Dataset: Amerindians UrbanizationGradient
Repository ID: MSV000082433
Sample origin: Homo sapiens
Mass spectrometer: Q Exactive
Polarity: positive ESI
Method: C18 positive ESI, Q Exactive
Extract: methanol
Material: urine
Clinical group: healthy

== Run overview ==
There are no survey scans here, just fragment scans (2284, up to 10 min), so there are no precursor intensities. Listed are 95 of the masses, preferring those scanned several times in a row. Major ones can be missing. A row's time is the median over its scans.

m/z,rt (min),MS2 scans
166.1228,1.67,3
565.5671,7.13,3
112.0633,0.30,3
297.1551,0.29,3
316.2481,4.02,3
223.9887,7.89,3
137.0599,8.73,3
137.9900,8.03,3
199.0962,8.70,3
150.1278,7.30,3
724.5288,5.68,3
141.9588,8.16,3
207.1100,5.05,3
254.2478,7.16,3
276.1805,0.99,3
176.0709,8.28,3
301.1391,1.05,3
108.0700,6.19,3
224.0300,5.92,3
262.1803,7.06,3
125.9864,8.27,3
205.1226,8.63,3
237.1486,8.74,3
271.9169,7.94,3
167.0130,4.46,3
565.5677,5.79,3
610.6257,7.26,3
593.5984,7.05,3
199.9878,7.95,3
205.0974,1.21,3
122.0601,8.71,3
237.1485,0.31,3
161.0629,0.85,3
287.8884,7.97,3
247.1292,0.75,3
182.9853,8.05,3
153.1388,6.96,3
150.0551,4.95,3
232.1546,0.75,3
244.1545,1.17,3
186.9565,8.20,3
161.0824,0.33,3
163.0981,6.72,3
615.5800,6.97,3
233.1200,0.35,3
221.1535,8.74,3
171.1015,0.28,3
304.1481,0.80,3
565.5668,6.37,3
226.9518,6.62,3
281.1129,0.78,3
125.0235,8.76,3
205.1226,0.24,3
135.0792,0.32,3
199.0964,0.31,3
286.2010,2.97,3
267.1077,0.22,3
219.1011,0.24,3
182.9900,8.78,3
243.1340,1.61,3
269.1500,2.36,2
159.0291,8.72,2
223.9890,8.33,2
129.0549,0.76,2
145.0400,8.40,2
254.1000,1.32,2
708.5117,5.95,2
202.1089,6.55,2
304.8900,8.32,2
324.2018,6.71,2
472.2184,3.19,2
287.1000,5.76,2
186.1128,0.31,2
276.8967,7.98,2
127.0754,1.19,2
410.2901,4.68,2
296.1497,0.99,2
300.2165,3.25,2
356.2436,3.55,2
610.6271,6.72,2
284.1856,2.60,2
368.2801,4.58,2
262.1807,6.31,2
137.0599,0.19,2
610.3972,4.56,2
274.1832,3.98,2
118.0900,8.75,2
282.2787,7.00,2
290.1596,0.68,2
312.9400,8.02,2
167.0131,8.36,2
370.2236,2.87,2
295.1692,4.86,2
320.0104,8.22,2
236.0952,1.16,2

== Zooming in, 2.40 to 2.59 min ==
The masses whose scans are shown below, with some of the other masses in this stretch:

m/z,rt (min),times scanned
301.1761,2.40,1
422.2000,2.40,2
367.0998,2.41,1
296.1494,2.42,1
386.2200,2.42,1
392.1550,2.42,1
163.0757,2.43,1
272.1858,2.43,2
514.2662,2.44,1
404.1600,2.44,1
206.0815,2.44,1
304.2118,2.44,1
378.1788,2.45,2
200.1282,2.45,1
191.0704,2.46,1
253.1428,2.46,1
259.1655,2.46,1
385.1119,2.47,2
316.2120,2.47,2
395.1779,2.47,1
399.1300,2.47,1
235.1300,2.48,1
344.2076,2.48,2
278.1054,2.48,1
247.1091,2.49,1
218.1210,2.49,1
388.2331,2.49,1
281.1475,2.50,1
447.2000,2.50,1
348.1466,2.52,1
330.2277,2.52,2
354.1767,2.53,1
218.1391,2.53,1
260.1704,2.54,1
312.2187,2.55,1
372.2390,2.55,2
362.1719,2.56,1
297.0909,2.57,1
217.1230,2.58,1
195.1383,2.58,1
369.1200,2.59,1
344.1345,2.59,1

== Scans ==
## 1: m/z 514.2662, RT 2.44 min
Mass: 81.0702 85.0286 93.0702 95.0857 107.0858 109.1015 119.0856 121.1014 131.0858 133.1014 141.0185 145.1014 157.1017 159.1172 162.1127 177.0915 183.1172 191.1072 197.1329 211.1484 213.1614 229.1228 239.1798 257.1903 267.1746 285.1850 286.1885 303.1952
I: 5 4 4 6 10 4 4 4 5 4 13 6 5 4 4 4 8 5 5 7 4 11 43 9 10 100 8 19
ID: C25H40NO10+; most likely C25H36O10 as [M+NH4]+. No structure assigned.
Fragment ions:
- 81.0702 = C6H9+
- 85.0286 = C4H5O2+
- 93.0702 = C7H9+
- 95.0857 = C7H11+
- 107.0858 = C8H11+
- 109.1015 = C8H13+
- 119.0856 = C9H11+
- 121.1014 = C9H13+
- 131.0858 = C10H11+
- 141.0185 = C6H5O4+
- 145.1014 = C11H13+
- 157.1017 = C12H13+
- 162.1127 = C7H16NO3+
- 183.1172 = C14H15+
- 191.1072 = C12H15O2+
- 197.1329 = C15H17+
- 211.1484 = C16H19+
- 229.1228 = C15H17O2+
- 239.1798 = C18H23+
- 257.1903 = C18H25O+
- 267.1746 = C19H23O+
- 285.1850 = C19H25O2+
- 303.1952 = C19H27O3+

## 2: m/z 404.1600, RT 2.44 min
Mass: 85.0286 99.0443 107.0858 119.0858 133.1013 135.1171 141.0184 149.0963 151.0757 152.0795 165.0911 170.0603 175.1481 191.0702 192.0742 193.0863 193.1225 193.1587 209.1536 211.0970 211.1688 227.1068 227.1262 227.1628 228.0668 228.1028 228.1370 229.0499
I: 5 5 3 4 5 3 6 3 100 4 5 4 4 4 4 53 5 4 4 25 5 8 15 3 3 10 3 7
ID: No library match. Tentative formulas, best first: C23H22N3O4+ 0.23. Fragments with one fitting formula: 85.0286 C4H5O2+.

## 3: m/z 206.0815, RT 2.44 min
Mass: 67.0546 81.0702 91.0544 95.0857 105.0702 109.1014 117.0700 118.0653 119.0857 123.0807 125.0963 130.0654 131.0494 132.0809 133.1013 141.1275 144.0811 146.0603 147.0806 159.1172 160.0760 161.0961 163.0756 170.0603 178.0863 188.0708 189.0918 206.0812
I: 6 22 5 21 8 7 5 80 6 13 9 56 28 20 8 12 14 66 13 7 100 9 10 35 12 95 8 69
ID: Level 3: C11H11NO3 | [M+H]+ | Indolelactic acid or isomer | O=C(O)C(O)Cc1c[nH]c2ccccc12.
Fragment ions:
- 117.0700 = C9H9+ (C2H3NO3 lost)
- 118.0653 = C8H8N+ (C3H4O3 lost)
- 130.0654 = C9H8N+ (C2H4O3 lost)
- 132.0809 = C9H10N+ (C2H2O3 lost)
- 144.0811 = C10H10N+ (CH2O3 lost)
- 146.0603 = C9H8NO+ (C2H4O2 lost)
- 160.0760 = C10H10NO+ (CH2O2 lost)
- 170.0603 = C11H8NO+ (2 H2O lost)
- 188.0708 = C11H10NO2+ (H2O lost)
- 206.0812 = C11H12NO3+ (precursor)

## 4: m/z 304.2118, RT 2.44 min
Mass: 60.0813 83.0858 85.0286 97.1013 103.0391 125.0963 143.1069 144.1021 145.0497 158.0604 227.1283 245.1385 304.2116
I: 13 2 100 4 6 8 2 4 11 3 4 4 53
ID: CAR 8:0;O, C15H29NO5, [M+H]+; acylcarnitine by its class-specific fragments.
Fragment ions:
- 60.0813 = C3H10N+
- 85.0286 = C4H5O2+
- 97.1013 = C7H13+
- 103.0391 = C4H7O3+
- 125.0963 = C8H13O+
- 145.0497 = C6H9O4+
- 227.1283 = C12H19O4+
- 304.2116 = C15H30NO5+ (precursor)

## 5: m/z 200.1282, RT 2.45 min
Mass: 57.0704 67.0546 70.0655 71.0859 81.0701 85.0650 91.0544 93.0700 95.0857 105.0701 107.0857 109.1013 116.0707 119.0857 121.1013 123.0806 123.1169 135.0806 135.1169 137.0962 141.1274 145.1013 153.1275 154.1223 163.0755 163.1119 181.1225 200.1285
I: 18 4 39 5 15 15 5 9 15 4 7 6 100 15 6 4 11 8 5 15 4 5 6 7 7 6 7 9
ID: Composition C10H18NO3+; not identified further. Likely class: Carboxylic acids and derivatives.
Fragment ions:
- 57.0704 = C4H9+
- 67.0546 = C5H7+
- 70.0655 = C4H8N+
- 71.0859 = C5H11+
- 81.0701 = C6H9+
- 85.0650 = C5H9O+
- 91.0544 = C7H7+
- 93.0700 = C7H9+
- 95.0857 = C7H11+
- 105.0701 = C8H9+
- 107.0857 = C8H11+ (C2H7NO3 lost)
- 109.1013 = C8H13+ (C2H5NO3 lost)
- 116.0707 = C5H10NO2+ (C5H8O lost)
- 119.0857 = C9H11+
- 121.1013 = C9H13+ (CH5NO3 lost)
- 123.0806 = C8H11O+ (C2H7NO2 lost)
- 123.1169 = C9H15+ (CH3NO3 lost)
- 135.0806 = C9H11O+
- 137.0962 = C9H13O+ (CH5NO2 lost)
- 154.1223 = C9H16NO+ (CH2O2 lost)
- 200.1285 = C10H18NO3+ (precursor)

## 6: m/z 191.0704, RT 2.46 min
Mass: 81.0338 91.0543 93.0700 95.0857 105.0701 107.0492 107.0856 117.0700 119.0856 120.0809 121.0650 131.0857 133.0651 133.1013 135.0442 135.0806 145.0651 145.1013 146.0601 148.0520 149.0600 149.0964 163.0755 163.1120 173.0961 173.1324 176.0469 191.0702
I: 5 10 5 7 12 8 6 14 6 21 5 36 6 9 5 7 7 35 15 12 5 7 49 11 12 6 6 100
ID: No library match. No confident formula. Neutral losses: CO to 163.0755, CH2O2 to 145.0651, C2H2O3 to 117.0700, C3H2O3 to 105.0701. Fragments with one fitting formula: 135.0806 C9H11O+, 131.0857 C10H11+, 121.0650 C8H9O+, 119.0856 C9H11+, 117.0700 C9H9+, 107.0492 C7H7O+, 105.0701 C8H9+, 93.0700 C7H9+, 91.0543 C7H7+, 81.0338 C5H5O+.

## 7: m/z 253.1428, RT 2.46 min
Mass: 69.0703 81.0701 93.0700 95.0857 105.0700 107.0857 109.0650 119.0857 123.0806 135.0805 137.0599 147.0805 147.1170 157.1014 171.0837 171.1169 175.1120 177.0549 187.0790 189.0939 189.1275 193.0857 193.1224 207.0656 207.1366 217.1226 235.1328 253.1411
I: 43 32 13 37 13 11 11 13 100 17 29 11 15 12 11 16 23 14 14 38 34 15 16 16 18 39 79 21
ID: C14H21O4+; most likely C14H20O4 as [M+H]+. No structure assigned.
Fragment ions:
- 69.0703 = C5H9+
- 81.0701 = C6H9+
- 93.0700 = C7H9+
- 95.0857 = C7H11+
- 105.0700 = C8H9+
- 107.0857 = C8H11+
- 109.0650 = C7H9O+
- 119.0857 = C9H11+
- 123.0806 = C8H11O+
- 135.0805 = C9H11O+
- 137.0599 = C8H9O2+
- 147.0805 = C10H11O+
- 147.1170 = C11H15+
- 157.1014 = C12H13+
- 171.1169 = C13H15+
- 175.1120 = C12H15O+ (C2H6O3 lost)
- 189.1275 = C13H17O+ (CH2O2 + H2O lost)
- 193.0857 = C11H13O3+ (C3H8O lost)
- 193.1224 = C12H17O2+ (C2H4O2 lost)
- 217.1226 = C14H17O2+ (2 H2O lost)
- 235.1328 = C14H19O3+ (H2O lost)
- 253.1411 = C14H21O4+ (precursor)

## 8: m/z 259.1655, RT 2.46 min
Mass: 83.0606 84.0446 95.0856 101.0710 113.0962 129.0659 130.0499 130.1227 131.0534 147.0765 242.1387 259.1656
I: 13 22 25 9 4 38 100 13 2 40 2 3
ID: [M+H]+ of C12H22N2O4; a weak lead is 4-methylhexanoylglutamine, CCC(C)CCC(=O)NC(CCC(N)=O)C(=O)O or something close to it. Likely class: Carboxylic acids and derivatives.
Fragment ions:
- 83.0606 = C4H7N2+
- 84.0446 = C4H6NO+
- 95.0856 = C7H11+
- 101.0710 = C4H9N2O+
- 129.0659 = C5H9N2O2+
- 130.0499 = C5H8NO3+
- 130.1227 = C7H16NO+
- 147.0765 = C5H11N2O3+
- 259.1656 = C12H23N2O4+ (precursor)

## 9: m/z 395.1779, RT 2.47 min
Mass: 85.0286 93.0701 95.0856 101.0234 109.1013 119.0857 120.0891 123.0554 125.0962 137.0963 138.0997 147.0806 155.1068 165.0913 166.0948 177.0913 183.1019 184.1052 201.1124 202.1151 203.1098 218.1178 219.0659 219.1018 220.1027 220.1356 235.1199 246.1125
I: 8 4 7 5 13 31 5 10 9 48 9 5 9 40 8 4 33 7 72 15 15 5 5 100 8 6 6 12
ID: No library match. No confident formula. Fragments with one fitting formula: 155.1068 C9H15O2+, 137.0963 C9H13O+, 125.0962 C8H13O+, 123.0554 C6H7N2O+, 119.0857 C9H11+, 109.1013 C8H13+, 101.0234 C4H5O3+, 95.0856 C7H11+, 85.0286 C4H5O2+.

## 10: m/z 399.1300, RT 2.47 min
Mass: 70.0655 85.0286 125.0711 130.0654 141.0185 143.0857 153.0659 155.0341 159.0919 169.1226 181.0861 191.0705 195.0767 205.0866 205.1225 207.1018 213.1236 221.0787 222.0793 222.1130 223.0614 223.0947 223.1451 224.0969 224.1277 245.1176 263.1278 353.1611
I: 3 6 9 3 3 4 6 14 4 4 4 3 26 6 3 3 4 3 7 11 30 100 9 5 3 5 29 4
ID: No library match. Tentative formulas, best first: C19H19N4O6+ 0.42. Fragments with one fitting formula: 125.0711 C6H9N2O+, 85.0286 C4H5O2+.

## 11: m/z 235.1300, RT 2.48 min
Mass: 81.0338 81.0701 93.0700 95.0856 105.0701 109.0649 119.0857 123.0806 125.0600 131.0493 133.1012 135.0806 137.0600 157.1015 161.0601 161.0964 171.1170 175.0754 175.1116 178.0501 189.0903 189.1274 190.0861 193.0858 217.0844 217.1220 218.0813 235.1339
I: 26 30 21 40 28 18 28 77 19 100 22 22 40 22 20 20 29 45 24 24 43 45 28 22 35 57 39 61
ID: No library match. No confident formula. Fragments with one fitting formula: 125.0600 C7H9O2+, 123.0806 C8H11O+, 109.0649 C7H9O+, 95.0856 C7H11+, 93.0700 C7H9+, 81.0701 C6H9+, 81.0338 C5H5O+.

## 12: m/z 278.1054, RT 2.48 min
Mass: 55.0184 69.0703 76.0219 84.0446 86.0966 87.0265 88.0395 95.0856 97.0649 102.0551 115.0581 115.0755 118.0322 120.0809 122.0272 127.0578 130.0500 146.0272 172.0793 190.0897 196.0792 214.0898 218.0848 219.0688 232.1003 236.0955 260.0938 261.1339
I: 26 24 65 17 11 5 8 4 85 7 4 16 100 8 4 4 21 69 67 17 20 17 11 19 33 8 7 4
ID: C11H20NO5S+; most likely C11H19NO5S as [M+H]+. No structure assigned. Likely class: Carboxylic acids and derivatives.
Fragment ions:
- 55.0184 = C3H3O+
- 69.0703 = C5H9+
- 76.0219 = C2H6NS+
- 84.0446 = C4H6NO+
- 86.0966 = C5H12N+
- 87.0265 = C4H7S+
- 88.0395 = C3H6NO2+
- 95.0856 = C7H11+
- 97.0649 = C6H9O+
- 102.0551 = C4H8NO2+
- 115.0581 = C6H11S+
- 115.0755 = C6H11O2+
- 118.0322 = C4H8NOS+
- 120.0809 = C8H10N+
- 130.0500 = C5H8NO3+
- 146.0272 = C5H8NO2S+
- 172.0793 = C8H14NOS+
- 190.0897 = C8H16NO2S+ (C3H4O3 lost)
- 196.0792 = C10H14NOS+
- 214.0898 = C10H16NO2S+ (CH2O2 + H2O lost)
- 218.0848 = C9H16NO3S+ (C2H4O2 lost)
- 219.0688 = C9H15O4S+ (C2H5NO lost)
- 232.1003 = C10H18NO3S+ (CH2O2 lost)
- 236.0955 = C9H18NO4S+ (C2H2O lost)
Candidates for C11H19NO5S [M+H]+, with the chance of each:
- 6-(2-acetamido-2-carboxyethyl)sulfanylhexanoic acid, CC(=O)NC(CSCCCCCC(=O)O)C(=O)O 12%
- CCCC(CC(=O)O)SCC(NC(C)=O)C(=O)O (in silico) 12%
- none of these 76%

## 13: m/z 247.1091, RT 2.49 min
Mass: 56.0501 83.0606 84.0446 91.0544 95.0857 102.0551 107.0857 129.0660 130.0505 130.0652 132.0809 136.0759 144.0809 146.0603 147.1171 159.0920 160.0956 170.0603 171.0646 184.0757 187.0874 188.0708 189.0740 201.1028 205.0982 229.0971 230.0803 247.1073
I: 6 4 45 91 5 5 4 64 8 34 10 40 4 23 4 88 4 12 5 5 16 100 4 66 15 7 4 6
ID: Level 3: C13H14N2O3 | [M+H]+ | N-Acetyltryptophan or isomer | CC(=O)NC(Cc1c[nH]c2ccccc12)C(=O)O.
Fragment ions:
- 130.0652 = C9H8N+
- 132.0809 = C9H10N+
- 144.0809 = C10H10N+
- 146.0603 = C9H8NO+
- 159.0920 = C10H11N2+ (C3H4O3 lost)
- 170.0603 = C11H8NO+ (C2H7NO2 lost)
- 184.0757 = C12H10NO+ (CH5NO2 lost)
- 187.0874 = C11H11N2O+ (C2H4O2 lost)
- 188.0708 = C11H10NO2+ (C2H5NO lost)
- 201.1028 = C12H13N2O+ (CH2O2 lost)
- 205.0982 = C11H13N2O2+ (C2H2O lost)
- 229.0971 = C13H13N2O2+ (H2O lost)
- 247.1073 = C13H15N2O3+ (precursor)

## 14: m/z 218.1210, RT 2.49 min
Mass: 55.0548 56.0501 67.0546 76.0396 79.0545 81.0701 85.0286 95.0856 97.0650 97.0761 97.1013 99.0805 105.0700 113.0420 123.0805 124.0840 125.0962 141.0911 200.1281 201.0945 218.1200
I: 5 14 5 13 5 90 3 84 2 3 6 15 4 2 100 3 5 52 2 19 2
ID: Best ion formula, uncertain: C10H20NO2S+.
Fragment ions:
- 55.0548 = C4H7+
- 56.0501 = C3H6N+
- 67.0546 = C5H7+
- 76.0396 = C2H6NO2+
- 79.0545 = C6H7+
- 81.0701 = C6H9+
- 95.0856 = C7H11+
- 97.1013 = C7H13+
- 99.0805 = C6H11O+
- 123.0805 = C8H11O+
- 125.0962 = C8H13O+ (C2H7NOS lost)
- 141.0911 = C8H13O2+ (C2H7NS lost)
- 201.0945 = C10H17O2S+ (NH3 lost)
- 218.1200 = C10H20NO2S+ (precursor)

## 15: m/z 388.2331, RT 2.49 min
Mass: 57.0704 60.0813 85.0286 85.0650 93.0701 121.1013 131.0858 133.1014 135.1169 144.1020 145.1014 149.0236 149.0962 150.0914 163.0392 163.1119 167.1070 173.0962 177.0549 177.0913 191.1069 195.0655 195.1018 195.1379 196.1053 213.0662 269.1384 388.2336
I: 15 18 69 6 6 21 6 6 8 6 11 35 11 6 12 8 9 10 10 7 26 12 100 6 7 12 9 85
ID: Best ion formula, uncertain: C19H34NO7+. Likely class: Fatty Acyls.
Fragment ions:
- 57.0704 = C4H9+
- 60.0813 = C3H10N+
- 85.0286 = C4H5O2+
- 85.0650 = C5H9O+
- 93.0701 = C7H9+
- 121.1013 = C9H13+
- 131.0858 = C10H11+
- 133.1014 = C10H13+
- 135.1169 = C10H15+
- 144.1020 = C7H14NO2+
- 145.1014 = C11H13+
- 149.0236 = C8H5O3+
- 149.0962 = C10H13O+
- 150.0914 = C9H12NO+
- 163.0392 = C9H7O3+
- 163.1119 = C11H15O+
- 167.1070 = C10H15O2+
- 173.0962 = C12H13O+
- 177.0549 = C10H9O3+
- 177.0913 = C11H13O2+
- 191.1069 = C12H15O2+
- 195.0655 = C10H11O4+
- 195.1018 = C11H15O3+
- 195.1379 = C12H19O2+
- 269.1384 = C14H21O5+
- 388.2336 = C19H34NO7+ (precursor)

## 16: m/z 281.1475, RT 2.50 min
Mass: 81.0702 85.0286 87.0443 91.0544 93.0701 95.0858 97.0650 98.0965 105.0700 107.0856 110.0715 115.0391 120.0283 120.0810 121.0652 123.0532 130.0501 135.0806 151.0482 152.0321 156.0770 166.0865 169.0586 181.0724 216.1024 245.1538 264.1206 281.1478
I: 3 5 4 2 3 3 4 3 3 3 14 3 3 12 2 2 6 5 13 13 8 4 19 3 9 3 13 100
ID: Comes out with scan 8, and the two masses fit one molecule, C12H22N2O4, as [M+H]+ there and [M+Na]+ here. [M+Na]+ of C12H22N2O4; probably Gln-C7:0, CCCCCCC(=O)NC(CCC(N)=O)C(=O)O or a near isomer. Likely class: Carboxylic acids and derivatives.
Fragment ions:
- 81.0702 = C6H9+
- 85.0286 = C4H5O2+
- 87.0443 = C4H7O2+
- 91.0544 = C7H7+
- 93.0701 = C7H9+
- 95.0858 = C7H11+
- 97.0650 = C6H9O+
- 98.0965 = C6H12N+
- 105.0700 = C8H9+
- 107.0856 = C8H11+
- 115.0391 = C5H7O3+
- 120.0810 = C8H10N+
- 121.0652 = C8H9O+
- 123.0532 = C4H8N2NaO+
- 130.0501 = C5H8NO3+
- 135.0806 = C9H11O+
- 151.0482 = C5H8N2NaO2+
- 152.0321 = C5H7NNaO3+
- 166.0865 = C9H12NO2+
- 169.0586 = C5H10N2NaO3+
- 264.1206 = C12H19NNaO4+ (NH3 lost)
- 281.1478 = C12H22N2NaO4+ (precursor)

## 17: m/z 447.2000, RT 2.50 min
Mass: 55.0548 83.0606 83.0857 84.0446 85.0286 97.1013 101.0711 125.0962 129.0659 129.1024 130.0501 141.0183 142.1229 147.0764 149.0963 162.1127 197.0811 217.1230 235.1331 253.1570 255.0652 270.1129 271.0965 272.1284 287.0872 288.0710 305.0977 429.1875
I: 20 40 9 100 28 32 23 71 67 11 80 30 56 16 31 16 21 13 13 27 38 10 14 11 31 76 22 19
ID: Composition C19H31N2O10+; not identified further. Likely class: Carboxylic acids and derivatives.
Fragment ions:
- 55.0548 = C4H7+
- 83.0606 = C4H7N2+
- 83.0857 = C6H11+
- 84.0446 = C4H6NO+
- 85.0286 = C4H5O2+
- 97.1013 = C7H13+
- 101.0711 = C4H9N2O+
- 125.0962 = C8H13O+
- 129.0659 = C5H9N2O2+
- 129.1024 = C6H13N2O+
- 130.0501 = C5H8NO3+
- 141.0183 = C6H5O4+
- 142.1229 = C8H16NO+
- 147.0764 = C5H11N2O3+
- 149.0963 = C10H13O+
- 162.1127 = C7H16NO3+
- 197.0811 = C10H13O4+
- 217.1230 = C14H17O2+
- 235.1331 = C14H19O3+
- 270.1129 = C16H16NO3+
- 271.0965 = C16H15O4+
- 272.1284 = C16H18NO3+
- 287.0872 = C11H15N2O7+
- 288.0710 = C11H14NO8+
- 305.0977 = C11H17N2O8+
- 429.1875 = C19H29N2O9+ (H2O lost)

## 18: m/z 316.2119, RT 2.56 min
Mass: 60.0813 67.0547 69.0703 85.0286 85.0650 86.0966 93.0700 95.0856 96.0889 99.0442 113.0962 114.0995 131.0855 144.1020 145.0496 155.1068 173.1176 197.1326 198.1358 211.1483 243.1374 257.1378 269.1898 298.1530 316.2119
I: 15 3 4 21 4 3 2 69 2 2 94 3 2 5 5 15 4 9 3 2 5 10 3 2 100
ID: C16H30NO5+; most likely C16H29NO5 as [M+H]+. No structure assigned.
Fragment ions:
- 60.0813 = C3H10N+
- 85.0286 = C4H5O2+
- 95.0856 = C7H11+
- 113.0962 = C7H13O+
- 144.1020 = C7H14NO2+
- 145.0496 = C6H9O4+
- 155.1068 = C9H15O2+
- 173.1176 = C9H17O3+
- 197.1326 = C15H17+
- 257.1378 = C13H21O5+ (C3H9N lost)
- 316.2119 = C16H30NO5+ (precursor)

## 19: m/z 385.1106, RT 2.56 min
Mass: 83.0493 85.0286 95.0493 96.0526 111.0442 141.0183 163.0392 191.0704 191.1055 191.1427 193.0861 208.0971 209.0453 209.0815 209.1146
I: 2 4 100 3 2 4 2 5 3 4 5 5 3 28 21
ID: C17H21O10+; most likely C17H20O10 as [M+H]+. No structure assigned.
Fragment ions:
- 85.0286 = C4H5O2+
- 95.0493 = C6H7O+
- 191.0704 = C11H11O3+
- 191.1427 = C13H19O+
- 193.0861 = C11H13O3+
- 209.0815 = C11H13O4+

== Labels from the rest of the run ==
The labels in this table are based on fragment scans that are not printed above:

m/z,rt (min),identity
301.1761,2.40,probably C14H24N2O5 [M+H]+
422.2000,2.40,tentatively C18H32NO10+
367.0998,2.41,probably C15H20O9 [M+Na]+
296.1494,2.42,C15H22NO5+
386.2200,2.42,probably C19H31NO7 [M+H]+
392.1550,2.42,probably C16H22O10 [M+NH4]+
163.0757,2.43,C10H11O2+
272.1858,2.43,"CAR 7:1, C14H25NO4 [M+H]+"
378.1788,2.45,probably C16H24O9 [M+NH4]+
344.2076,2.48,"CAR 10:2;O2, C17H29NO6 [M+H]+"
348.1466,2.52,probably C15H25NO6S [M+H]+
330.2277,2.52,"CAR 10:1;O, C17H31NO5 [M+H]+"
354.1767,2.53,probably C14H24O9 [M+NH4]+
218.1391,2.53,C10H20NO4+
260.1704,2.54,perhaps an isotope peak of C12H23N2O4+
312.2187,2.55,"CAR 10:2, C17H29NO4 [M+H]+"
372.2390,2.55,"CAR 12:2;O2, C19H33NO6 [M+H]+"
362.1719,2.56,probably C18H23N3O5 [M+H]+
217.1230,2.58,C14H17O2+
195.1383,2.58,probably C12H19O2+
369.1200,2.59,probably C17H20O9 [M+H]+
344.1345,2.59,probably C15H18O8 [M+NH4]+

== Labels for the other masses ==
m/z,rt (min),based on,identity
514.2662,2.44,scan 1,probably C25H36O10 [M+NH4]+
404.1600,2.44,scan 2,not assigned
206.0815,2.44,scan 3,"tentatively Indolelactic acid or an isomer, C11H11NO3 [M+H]+"
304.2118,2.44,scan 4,"CAR 8:0;O, C15H29NO5 [M+H]+"
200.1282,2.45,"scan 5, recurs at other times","C10H18NO3+ (perhaps background, or a peak's tail)"
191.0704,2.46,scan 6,not assigned
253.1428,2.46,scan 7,probably C14H20O4 [M+H]+
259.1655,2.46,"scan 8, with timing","tentatively 4-methylhexanoylglutamine or an isomer, C12H22N2O4 [M+H]+, though it may just be [M+H]+ of the molecule that gives 281.1475 (likely Gln-C7:0 or an isomer)"
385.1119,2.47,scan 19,probably C17H20O10 [M+H]+
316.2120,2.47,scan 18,probably C16H29NO5 [M+H]+
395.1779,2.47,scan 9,not assigned
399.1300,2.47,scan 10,not assigned
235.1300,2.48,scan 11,not assigned
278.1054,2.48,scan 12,probably C11H19NO5S [M+H]+
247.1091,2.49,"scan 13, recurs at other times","tentatively N-Acetyltryptophan or an isomer, C13H14N2O3 [M+H]+ (perhaps background, or a peak's tail)"
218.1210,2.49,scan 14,tentatively C10H20NO2S+
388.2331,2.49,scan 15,tentatively C19H34NO7+
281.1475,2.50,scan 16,"likely Gln-C7:0 or an isomer, C12H22N2O4 [M+Na]+"
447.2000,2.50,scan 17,C19H31N2O10+
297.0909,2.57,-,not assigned